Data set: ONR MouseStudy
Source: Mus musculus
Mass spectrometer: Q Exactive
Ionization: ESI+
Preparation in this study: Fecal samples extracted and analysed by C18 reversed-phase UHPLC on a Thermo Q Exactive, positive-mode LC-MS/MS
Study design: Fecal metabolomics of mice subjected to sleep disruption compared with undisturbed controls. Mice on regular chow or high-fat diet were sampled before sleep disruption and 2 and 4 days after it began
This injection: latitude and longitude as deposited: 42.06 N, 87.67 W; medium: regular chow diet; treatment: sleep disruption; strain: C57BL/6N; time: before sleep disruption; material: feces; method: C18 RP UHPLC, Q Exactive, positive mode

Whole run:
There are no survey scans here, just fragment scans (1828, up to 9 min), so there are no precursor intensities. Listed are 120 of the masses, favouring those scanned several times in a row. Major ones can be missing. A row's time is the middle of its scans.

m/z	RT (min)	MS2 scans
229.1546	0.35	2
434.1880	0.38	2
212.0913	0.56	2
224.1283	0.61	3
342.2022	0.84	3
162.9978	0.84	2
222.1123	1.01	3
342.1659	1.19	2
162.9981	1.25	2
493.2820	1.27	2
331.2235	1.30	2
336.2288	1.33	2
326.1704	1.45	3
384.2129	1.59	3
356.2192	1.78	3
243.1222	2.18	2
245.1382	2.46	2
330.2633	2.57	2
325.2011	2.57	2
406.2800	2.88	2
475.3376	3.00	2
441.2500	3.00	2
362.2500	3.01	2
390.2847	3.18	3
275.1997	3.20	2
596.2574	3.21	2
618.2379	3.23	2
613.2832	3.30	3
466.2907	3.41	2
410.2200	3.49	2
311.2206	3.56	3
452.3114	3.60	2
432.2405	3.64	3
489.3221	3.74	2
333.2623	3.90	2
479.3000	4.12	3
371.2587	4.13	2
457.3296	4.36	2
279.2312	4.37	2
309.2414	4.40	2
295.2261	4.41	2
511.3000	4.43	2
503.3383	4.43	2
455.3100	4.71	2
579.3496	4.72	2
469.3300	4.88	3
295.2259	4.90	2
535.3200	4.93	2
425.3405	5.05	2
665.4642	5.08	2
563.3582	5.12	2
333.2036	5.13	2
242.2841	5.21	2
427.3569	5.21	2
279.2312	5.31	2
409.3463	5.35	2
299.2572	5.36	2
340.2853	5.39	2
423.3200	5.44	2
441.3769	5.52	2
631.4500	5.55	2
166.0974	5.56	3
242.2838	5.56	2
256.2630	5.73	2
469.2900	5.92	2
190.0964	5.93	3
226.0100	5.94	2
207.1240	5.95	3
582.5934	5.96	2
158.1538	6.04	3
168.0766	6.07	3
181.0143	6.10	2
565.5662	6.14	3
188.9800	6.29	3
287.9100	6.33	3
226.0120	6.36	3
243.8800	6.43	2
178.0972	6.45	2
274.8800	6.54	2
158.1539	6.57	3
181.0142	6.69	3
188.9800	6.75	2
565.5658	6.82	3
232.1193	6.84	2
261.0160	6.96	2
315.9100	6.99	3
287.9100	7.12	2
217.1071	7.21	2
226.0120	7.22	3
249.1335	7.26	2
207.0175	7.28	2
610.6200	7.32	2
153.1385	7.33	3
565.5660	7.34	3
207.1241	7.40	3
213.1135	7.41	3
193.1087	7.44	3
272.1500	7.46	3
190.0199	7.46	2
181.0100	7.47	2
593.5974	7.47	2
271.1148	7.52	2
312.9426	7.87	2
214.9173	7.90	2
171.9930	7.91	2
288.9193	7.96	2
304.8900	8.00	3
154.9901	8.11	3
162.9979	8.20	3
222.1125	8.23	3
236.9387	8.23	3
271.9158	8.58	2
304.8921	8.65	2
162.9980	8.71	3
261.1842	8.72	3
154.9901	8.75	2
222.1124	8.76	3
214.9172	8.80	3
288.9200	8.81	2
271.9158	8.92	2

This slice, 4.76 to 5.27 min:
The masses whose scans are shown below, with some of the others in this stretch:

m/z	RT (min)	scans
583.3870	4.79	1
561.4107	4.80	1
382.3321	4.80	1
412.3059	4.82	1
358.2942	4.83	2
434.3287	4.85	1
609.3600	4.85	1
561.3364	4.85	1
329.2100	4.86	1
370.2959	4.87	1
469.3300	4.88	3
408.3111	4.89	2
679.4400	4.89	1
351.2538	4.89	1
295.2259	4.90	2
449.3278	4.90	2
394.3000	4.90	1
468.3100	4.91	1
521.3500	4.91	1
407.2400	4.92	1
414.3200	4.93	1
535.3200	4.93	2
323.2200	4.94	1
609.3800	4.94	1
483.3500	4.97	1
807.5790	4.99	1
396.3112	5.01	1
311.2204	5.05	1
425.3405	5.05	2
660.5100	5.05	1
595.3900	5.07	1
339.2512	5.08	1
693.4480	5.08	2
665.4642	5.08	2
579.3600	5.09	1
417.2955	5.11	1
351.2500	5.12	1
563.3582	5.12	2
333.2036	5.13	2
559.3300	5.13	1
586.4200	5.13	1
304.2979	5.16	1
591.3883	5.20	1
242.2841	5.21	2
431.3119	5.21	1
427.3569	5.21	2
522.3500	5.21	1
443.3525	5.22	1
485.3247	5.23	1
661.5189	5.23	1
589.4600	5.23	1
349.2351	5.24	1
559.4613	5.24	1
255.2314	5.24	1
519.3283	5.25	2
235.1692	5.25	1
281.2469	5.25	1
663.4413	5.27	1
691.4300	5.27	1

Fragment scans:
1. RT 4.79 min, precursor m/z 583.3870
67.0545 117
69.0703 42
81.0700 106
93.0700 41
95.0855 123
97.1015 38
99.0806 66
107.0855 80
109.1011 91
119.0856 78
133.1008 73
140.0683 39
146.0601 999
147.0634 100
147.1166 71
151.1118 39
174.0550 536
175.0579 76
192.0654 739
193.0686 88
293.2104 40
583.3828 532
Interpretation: Small ions: 147.1166 C11H15+, 119.0856 C9H11+, 109.1011 C8H13+, 107.0855 C8H11+, 95.0855 C7H11+, 81.0700 C6H9+, 67.0545 C5H7+.

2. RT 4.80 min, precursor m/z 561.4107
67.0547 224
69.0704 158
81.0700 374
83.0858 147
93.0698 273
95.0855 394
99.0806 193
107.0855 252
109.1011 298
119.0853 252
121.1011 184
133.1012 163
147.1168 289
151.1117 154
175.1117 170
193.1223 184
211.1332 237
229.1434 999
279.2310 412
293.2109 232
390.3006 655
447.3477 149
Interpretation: Small ions: 147.1168 C11H15+, 119.0853 C9H11+, 109.1011 C8H13+, 107.0855 C8H11+, 95.0855 C7H11+, 93.0698 C7H9+, 83.0858 C6H11+, 81.0700 C6H9+, 69.0704 C5H9+, 67.0547 C5H7+. Formula candidates: C29H57N2O8+, score 0.18.

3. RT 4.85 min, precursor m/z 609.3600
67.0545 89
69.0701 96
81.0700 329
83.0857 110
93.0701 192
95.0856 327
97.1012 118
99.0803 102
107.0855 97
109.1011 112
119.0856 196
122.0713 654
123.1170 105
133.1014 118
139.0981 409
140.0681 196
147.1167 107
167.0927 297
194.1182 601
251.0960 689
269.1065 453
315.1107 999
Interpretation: Small ions: 147.1167 C11H15+, 123.1170 C9H15+, 119.0856 C9H11+, 109.1011 C8H13+, 107.0855 C8H11+, 97.1012 C7H13+, 95.0856 C7H11+, 93.0701 C7H9+, 83.0857 C6H11+, 81.0700 C6H9+, 69.0701 C5H9+, 67.0545 C5H7+.

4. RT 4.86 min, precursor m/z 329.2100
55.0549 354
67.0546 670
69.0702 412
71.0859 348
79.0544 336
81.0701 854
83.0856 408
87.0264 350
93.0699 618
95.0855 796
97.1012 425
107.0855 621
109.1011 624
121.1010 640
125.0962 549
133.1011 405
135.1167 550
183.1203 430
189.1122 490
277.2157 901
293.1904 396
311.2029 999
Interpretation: Tentative composition C21H29O3+. A better scan would help confirm this. (p = 0.72).
Peak assignments:
- 293.1904 = C21H25O+
- 135.1167 = C10H15+
- 125.0962 = C8H13O+
- 109.1011 = C8H13+
- 107.0855 = C8H11+
- 97.1012 = C7H13+
- 95.0855 = C7H11+
- 93.0699 = C7H9+
- 83.0856 = C6H11+
- 81.0701 = C6H9+
- 79.0544 = C6H7+
- 71.0859 = C5H11+
- 69.0702 = C5H9+
- 67.0546 = C5H7+
- 55.0549 = C4H7+

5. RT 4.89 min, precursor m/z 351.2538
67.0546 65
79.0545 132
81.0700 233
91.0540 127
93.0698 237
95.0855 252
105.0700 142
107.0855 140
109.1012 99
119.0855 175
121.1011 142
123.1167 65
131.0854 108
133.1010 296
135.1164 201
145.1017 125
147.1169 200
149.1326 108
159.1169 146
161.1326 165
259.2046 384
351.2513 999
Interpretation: C21H35O4+; most likely C21H34O4 as [M+H]+. No structure assigned. (p = 0.92).
Peak assignments:
- 351.2513 = C21H35O4+ precursor
- 259.2046 = C18H27O+
- 161.1326 = C12H17+
- 159.1169 = C12H15+
- 149.1326 = C11H17+
- 147.1169 = C11H15+
- 145.1017 = C11H13+
- 135.1164 = C10H15+
- 131.0854 = C10H11+
- 123.1167 = C9H15+
- 119.0855 = C9H11+
- 109.1012 = C8H13+
- 107.0855 = C8H11+
- 105.0700 = C8H9+
- 95.0855 = C7H11+
- 93.0698 = C7H9+
- 91.0540 = C7H7+
- 81.0700 = C6H9+
- 79.0545 = C6H7+
- 67.0546 = C5H7+

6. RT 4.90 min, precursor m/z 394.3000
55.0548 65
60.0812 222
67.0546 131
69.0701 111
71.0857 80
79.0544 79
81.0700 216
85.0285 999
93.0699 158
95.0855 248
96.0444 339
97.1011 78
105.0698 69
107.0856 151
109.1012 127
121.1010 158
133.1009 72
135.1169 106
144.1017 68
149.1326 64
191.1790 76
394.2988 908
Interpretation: Small ions: 149.1326 C11H17+, 135.1169 C10H15+, 109.1012 C8H13+, 107.0856 C8H11+, 105.0698 C8H9+, 97.1011 C7H13+, 95.0855 C7H11+, 93.0699 C7H9+, 85.0285 C4H5O2+, 81.0700 C6H9+, 79.0544 C6H7+, 71.0857 C5H11+, 69.0701 C5H9+, 67.0546 C5H7+, 60.0812 C3H10N+, 55.0548 C4H7+.

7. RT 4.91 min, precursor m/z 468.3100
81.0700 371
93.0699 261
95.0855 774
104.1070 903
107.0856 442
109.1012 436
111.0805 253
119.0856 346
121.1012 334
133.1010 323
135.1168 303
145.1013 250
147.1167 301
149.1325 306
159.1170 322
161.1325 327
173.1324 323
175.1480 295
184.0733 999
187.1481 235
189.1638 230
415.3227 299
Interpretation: Level 3: LPC 14:0 | C22H46NO7P | [M+H]+.
Peak assignments:
- 189.1638 = C14H21+
- 187.1481 = C14H19+
- 184.0733 = C5H15NO4P+
- 175.1480 = C13H19+
- 173.1324 = C13H17+
- 161.1325 = C12H17+
- 159.1170 = C12H15+
- 149.1325 = C11H17+
- 147.1167 = C11H15+
- 145.1013 = C11H13+
- 135.1168 = C10H15+
- 119.0856 = C9H11+
- 111.0805 = C7H11O+
- 109.1012 = C8H13+
- 107.0856 = C8H11+
- 104.1070 = C5H14NO+
- 95.0855 = C7H11+
- 93.0699 = C7H9+
- 81.0700 = C6H9+

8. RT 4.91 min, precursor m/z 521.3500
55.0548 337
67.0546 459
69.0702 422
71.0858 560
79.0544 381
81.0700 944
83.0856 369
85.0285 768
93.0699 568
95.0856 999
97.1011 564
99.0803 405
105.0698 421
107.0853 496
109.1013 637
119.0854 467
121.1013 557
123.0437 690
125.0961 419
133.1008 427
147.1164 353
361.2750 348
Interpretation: Ion formula C30H49O7+; adduct and structure open. Another ion of the same compound would help confirm this. (p = 0.91).
Peak assignments:
- 361.2750 = C23H37O3+
- 147.1164 = C11H15+
- 125.0961 = C8H13O+
- 123.0437 = C7H7O2+
- 119.0854 = C9H11+
- 109.1013 = C8H13+
- 107.0853 = C8H11+
- 105.0698 = C8H9+
- 99.0803 = C6H11O+
- 97.1011 = C7H13+
- 95.0856 = C7H11+
- 93.0699 = C7H9+
- 85.0285 = C4H5O2+
- 83.0856 = C6H11+
- 81.0700 = C6H9+
- 79.0544 = C6H7+
- 71.0858 = C5H11+
- 69.0702 = C5H9+
- 67.0546 = C5H7+
- 55.0548 = C4H7+

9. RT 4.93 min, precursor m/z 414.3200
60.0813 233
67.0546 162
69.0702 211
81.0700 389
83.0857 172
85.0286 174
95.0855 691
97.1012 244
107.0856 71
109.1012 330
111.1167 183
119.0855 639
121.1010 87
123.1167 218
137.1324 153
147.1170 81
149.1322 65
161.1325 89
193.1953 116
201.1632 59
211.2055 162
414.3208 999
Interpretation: Ion formula C23H44NO5+; adduct and structure open. (p = 1.00).
Peak assignments:
- 414.3208 = C23H44NO5+ precursor
- 211.2055 = C14H27O+
- 201.1632 = C15H21+
- 193.1953 = C14H25+
- 161.1325 = C12H17+
- 149.1322 = C11H17+
- 147.1170 = C11H15+
- 137.1324 = C10H17+
- 123.1167 = C9H15+
- 119.0855 = C9H11+
- 111.1167 = C8H15+
- 109.1012 = C8H13+
- 107.0856 = C8H11+
- 97.1012 = C7H13+
- 95.0855 = C7H11+
- 85.0286 = C4H5O2+
- 83.0857 = C6H11+
- 81.0700 = C6H9+
- 69.0702 = C5H9+
- 67.0546 = C5H7+
- 60.0813 = C3H10N+

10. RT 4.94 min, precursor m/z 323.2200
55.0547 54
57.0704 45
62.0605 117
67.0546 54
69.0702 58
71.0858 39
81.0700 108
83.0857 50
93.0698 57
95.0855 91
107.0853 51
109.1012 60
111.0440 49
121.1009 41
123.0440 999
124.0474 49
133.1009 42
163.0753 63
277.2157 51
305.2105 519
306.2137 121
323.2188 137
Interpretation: Ion formula C19H31O4+; adduct and structure open. (p = 1.00).
Peak assignments:
- 323.2188 = C19H31O4+ precursor
- 305.2105 = C19H29O3+
- 277.2157 = C18H29O2+
- 163.0753 = C10H11O2+
- 123.0440 = C7H7O2+
- 111.0440 = C6H7O2+
- 109.1012 = C8H13+
- 107.0853 = C8H11+
- 95.0855 = C7H11+
- 93.0698 = C7H9+
- 83.0857 = C6H11+
- 81.0700 = C6H9+
- 69.0702 = C5H9+
- 67.0546 = C5H7+
- 57.0704 = C4H9+
- 55.0547 = C4H7+

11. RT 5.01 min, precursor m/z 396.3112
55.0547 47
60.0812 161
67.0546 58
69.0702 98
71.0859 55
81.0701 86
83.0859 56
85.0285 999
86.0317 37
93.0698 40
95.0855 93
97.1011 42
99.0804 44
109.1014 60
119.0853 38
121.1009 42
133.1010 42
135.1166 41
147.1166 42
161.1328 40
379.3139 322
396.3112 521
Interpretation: Ion formula C23H42NO4+; adduct and structure open. (p = 1.00). Class: Fatty Acyls.
Peak assignments:
- 396.3112 = C23H42NO4+ precursor
- 161.1328 = C12H17+
- 147.1166 = C11H15+
- 135.1166 = C10H15+
- 109.1014 = C8H13+
- 99.0804 = C6H11O+
- 97.1011 = C7H13+
- 95.0855 = C7H11+
- 85.0285 = C4H5O2+
- 83.0859 = C6H11+
- 81.0701 = C6H9+
- 71.0859 = C5H11+
- 69.0702 = C5H9+
- 67.0546 = C5H7+
- 60.0812 = C3H10N+
- 55.0547 = C4H7+

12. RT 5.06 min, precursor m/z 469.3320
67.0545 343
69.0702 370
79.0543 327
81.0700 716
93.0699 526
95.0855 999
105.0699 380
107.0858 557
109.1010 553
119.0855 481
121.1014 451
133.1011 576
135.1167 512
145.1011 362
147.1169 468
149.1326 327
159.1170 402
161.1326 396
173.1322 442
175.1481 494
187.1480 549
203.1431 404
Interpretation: C30H45O4+; most likely C30H44O4 as [M+H]+. No structure assigned. (p = 0.80). Class: Prenol lipids.
Peak assignments:
- 203.1431 = C14H19O+
- 187.1480 = C14H19+
- 175.1481 = C13H19+
- 173.1322 = C13H17+
- 161.1326 = C12H17+
- 159.1170 = C12H15+
- 149.1326 = C11H17+
- 147.1169 = C11H15+
- 145.1011 = C11H13+
- 135.1167 = C10H15+
- 119.0855 = C9H11+
- 109.1010 = C8H13+
- 107.0858 = C8H11+
- 105.0699 = C8H9+
- 95.0855 = C7H11+
- 93.0699 = C7H9+
- 81.0700 = C6H9+
- 79.0543 = C6H7+
- 69.0702 = C5H9+
- 67.0545 = C5H7+

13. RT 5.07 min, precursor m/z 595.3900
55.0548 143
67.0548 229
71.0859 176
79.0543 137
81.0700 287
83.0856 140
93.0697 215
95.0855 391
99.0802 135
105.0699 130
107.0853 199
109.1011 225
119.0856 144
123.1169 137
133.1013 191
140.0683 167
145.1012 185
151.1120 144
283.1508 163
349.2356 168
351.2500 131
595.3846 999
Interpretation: Small ions: 151.1120 C10H15O+, 145.1012 C11H13+, 123.1169 C9H15+, 119.0856 C9H11+, 109.1011 C8H13+, 107.0853 C8H11+, 105.0699 C8H9+, 95.0855 C7H11+, 93.0697 C7H9+, 83.0856 C6H11+, 81.0700 C6H9+, 79.0543 C6H7+, 71.0859 C5H11+, 67.0548 C5H7+, 55.0548 C4H7+.

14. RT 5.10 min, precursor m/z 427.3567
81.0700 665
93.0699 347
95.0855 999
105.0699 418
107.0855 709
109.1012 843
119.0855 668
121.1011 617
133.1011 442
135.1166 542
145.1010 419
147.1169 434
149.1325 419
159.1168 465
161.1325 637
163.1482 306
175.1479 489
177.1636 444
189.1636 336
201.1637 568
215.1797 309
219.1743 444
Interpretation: Ion formula C29H47O2+; adduct and structure open. (p = 1.00). Class: Prenol lipids.
Peak assignments:
- 219.1743 = C15H23O+
- 215.1797 = C16H23+
- 201.1637 = C15H21+
- 189.1636 = C14H21+
- 177.1636 = C13H21+
- 175.1479 = C13H19+
- 163.1482 = C12H19+
- 161.1325 = C12H17+
- 159.1168 = C12H15+
- 149.1325 = C11H17+
- 147.1169 = C11H15+
- 145.1010 = C11H13+
- 135.1166 = C10H15+
- 119.0855 = C9H11+
- 109.1012 = C8H13+
- 107.0855 = C8H11+
- 105.0699 = C8H9+
- 95.0855 = C7H11+
- 93.0699 = C7H9+
- 81.0700 = C6H9+

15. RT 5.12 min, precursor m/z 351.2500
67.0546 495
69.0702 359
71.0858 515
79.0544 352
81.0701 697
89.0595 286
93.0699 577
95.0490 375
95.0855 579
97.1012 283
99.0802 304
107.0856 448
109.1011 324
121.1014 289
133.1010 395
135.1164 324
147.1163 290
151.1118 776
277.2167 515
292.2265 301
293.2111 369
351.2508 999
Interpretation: C21H35O4+; most likely C21H34O4 as [M+H]+. No structure assigned. (p = 0.94).
Peak assignments:
- 351.2508 = C21H35O4+ precursor
- 293.2111 = C18H29O3+
- 277.2167 = C18H29O2+
- 151.1118 = C10H15O+
- 147.1163 = C11H15+
- 135.1164 = C10H15+
- 109.1011 = C8H13+
- 107.0856 = C8H11+
- 99.0802 = C6H11O+
- 97.1012 = C7H13+
- 95.0855 = C7H11+
- 95.0490 = C6H7O+
- 93.0699 = C7H9+
- 81.0701 = C6H9+
- 79.0544 = C6H7+
- 71.0858 = C5H11+
- 69.0702 = C5H9+
- 67.0546 = C5H7+

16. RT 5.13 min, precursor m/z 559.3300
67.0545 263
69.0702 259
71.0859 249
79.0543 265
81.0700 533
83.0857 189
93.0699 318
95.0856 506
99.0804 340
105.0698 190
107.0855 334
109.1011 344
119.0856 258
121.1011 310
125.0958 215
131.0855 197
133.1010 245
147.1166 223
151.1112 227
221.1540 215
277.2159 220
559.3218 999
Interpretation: Small ions: 147.1166 C11H15+, 131.0855 C10H11+, 119.0856 C9H11+, 109.1011 C8H13+, 107.0855 C8H11+, 105.0698 C8H9+, 95.0856 C7H11+, 93.0699 C7H9+, 83.0857 C6H11+, 81.0700 C6H9+, 79.0543 C6H7+, 71.0859 C5H11+, 69.0702 C5H9+, 67.0545 C5H7+. Formula candidates: C29H51O8S+, score 0.26.

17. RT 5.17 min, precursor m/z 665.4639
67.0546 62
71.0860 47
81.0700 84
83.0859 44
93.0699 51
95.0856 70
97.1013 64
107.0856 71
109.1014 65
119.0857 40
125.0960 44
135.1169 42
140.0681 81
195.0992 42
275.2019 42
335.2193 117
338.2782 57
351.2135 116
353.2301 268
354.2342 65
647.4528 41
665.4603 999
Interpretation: Precursor loses H2O to 647.4528. Small ions: 135.1169 C10H15+, 119.0857 C9H11+, 109.1014 C8H13+, 107.0856 C8H11+, 97.1013 C7H13+, 95.0856 C7H11+, 93.0699 C7H9+, 83.0859 C6H11+, 81.0700 C6H9+, 71.0860 C5H11+, 67.0546 C5H7+. Formula candidates: C39H61N4O5+, score 0.08.

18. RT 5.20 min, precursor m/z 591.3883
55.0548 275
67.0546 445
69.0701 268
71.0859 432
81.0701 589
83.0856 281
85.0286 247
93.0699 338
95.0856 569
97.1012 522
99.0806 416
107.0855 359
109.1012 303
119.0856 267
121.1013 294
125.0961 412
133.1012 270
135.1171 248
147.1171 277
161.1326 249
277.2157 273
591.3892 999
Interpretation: Small ions: 161.1326 C12H17+, 147.1171 C11H15+, 135.1171 C10H15+, 119.0856 C9H11+, 109.1012 C8H13+, 107.0855 C8H11+, 97.1012 C7H13+, 95.0856 C7H11+, 93.0699 C7H9+, 85.0286 C4H5O2+, 83.0856 C6H11+, 81.0701 C6H9+, 71.0859 C5H11+, 69.0701 C5H9+, 67.0546 C5H7+, 55.0548 C4H7+. Formula candidates: C34H55O8+, score 0.38.

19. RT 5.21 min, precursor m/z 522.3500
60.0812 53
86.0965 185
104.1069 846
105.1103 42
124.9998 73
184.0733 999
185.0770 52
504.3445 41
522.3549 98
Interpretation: Small ions: 104.1069 C5H14NO+, 86.0965 C5H12N+, 60.0812 C3H10N+.

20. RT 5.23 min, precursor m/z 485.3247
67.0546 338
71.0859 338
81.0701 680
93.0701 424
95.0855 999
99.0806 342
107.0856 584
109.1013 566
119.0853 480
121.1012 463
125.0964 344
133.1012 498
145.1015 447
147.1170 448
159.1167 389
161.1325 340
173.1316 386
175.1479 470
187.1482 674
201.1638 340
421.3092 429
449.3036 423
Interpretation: Precursor loses 2 H2O to 449.3036, CH2O2 + H2O to 421.3092. Small ions: 161.1325 C12H17+, 159.1167 C12H15+, 147.1170 C11H15+, 145.1015 C11H13+, 125.0964 C8H13O+, 119.0853 C9H11+, 109.1013 C8H13+, 107.0856 C8H11+, 95.0855 C7H11+, 93.0701 C7H9+, 81.0701 C6H9+, 71.0859 C5H11+, 67.0546 C5H7+.

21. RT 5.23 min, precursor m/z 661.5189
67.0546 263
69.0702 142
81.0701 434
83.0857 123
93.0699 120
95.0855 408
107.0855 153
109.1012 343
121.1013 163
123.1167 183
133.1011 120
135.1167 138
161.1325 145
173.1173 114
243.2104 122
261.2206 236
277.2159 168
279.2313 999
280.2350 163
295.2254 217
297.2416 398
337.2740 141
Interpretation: Small ions: 161.1325 C12H17+, 135.1167 C10H15+, 123.1167 C9H15+, 109.1012 C8H13+, 107.0855 C8H11+, 95.0855 C7H11+, 93.0699 C7H9+, 83.0857 C6H11+, 81.0701 C6H9+, 69.0702 C5H9+, 67.0546 C5H7+. Formula candidates: C44H69O4+, score 0.26; C37H74O7P+, score 0.20.

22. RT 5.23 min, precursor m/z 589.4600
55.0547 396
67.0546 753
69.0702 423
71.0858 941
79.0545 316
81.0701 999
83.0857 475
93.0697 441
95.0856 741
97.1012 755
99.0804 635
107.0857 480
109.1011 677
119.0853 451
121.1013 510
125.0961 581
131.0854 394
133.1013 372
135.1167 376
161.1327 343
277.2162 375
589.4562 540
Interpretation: Small ions: 161.1327 C12H17+, 135.1167 C10H15+, 131.0854 C10H11+, 119.0853 C9H11+, 109.1011 C8H13+, 107.0857 C8H11+, 97.1012 C7H13+, 95.0856 C7H11+, 93.0697 C7H9+, 83.0857 C6H11+, 81.0701 C6H9+, 79.0545 C6H7+, 71.0858 C5H11+, 69.0702 C5H9+, 67.0546 C5H7+, 55.0547 C4H7+. Formula candidates: C40H61O3+, score 0.50; C33H66O6P+, score 0.20.

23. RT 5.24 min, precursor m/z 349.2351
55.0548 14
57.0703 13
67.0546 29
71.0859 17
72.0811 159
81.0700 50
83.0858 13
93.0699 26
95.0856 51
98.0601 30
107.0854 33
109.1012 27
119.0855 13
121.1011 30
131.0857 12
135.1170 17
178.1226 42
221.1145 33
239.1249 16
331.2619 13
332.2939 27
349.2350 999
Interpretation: Tentative composition C19H34NaO4+. A better scan would help confirm this. (p = 0.71).
Peak assignments:
- 349.2350 = C19H34NaO4+ precursor
- 239.1249 = C11H20NaO4+
- 221.1145 = C11H18NaO3+
- 135.1170 = C10H15+
- 131.0857 = C10H11+
- 119.0855 = C9H11+
- 109.1012 = C8H13+
- 107.0854 = C8H11+
- 95.0856 = C7H11+
- 93.0699 = C7H9+
- 83.0858 = C6H11+
- 81.0700 = C6H9+
- 71.0859 = C5H11+
- 67.0546 = C5H7+
- 57.0703 = C4H9+
- 55.0548 = C4H7+

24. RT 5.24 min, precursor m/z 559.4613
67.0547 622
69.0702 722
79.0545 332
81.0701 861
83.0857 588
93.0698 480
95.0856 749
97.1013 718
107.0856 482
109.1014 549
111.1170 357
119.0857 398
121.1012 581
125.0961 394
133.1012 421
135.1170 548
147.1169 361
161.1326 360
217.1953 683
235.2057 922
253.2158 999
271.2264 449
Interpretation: Small ions: 161.1326 C12H17+, 147.1169 C11H15+, 135.1170 C10H15+, 119.0857 C9H11+, 111.1170 C8H15+, 109.1014 C8H13+, 107.0856 C8H11+, 97.1013 C7H13+, 95.0856 C7H11+, 93.0698 C7H9+, 83.0857 C6H11+, 81.0701 C6H9+, 79.0545 C6H7+, 69.0702 C5H9+, 67.0547 C5H7+. Formula candidates: C30H63N4O3S+, score 0.08.

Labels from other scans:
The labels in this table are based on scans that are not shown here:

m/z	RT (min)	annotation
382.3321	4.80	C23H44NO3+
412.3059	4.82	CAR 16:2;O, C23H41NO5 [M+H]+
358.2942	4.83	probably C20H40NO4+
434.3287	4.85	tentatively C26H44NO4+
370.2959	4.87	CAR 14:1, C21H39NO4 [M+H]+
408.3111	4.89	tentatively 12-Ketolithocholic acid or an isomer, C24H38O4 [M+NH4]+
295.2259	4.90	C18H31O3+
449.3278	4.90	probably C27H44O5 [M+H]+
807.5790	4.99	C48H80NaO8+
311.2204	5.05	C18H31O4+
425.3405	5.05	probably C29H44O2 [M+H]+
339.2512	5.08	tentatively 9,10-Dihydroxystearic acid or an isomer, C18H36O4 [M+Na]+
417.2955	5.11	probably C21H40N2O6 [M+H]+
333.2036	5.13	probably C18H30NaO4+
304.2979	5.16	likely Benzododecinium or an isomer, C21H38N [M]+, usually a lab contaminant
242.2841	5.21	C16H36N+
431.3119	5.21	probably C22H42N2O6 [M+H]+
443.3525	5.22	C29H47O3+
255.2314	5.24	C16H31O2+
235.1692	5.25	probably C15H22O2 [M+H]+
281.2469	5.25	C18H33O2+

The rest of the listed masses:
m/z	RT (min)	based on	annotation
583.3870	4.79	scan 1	no label
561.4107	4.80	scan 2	no label
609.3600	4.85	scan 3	no label
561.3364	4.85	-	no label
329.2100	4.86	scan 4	tentatively C21H29O3+
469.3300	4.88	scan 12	probably C30H44O4 [M+H]+
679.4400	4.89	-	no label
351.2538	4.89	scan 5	probably C21H34O4 [M+H]+
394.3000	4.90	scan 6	no label
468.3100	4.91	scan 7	LPC 14:0, C22H46NO7P [M+H]+
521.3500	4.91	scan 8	probably C30H49O7+
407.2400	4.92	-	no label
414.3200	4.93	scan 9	C23H44NO5+
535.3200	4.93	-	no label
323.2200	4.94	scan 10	C19H31O4+
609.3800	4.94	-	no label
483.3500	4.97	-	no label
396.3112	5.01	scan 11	C23H42NO4+
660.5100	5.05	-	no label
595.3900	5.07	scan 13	no label
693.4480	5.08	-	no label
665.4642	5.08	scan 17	no label
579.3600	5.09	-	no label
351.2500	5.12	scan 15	probably C21H34O4 [M+H]+
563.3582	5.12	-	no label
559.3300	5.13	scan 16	no label
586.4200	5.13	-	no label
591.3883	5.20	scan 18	no label
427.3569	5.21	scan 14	C29H47O2+
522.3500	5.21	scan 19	no label
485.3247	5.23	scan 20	no label
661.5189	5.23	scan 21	no label
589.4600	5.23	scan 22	no label
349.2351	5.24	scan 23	tentatively C19H34NaO4+
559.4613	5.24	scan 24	no label
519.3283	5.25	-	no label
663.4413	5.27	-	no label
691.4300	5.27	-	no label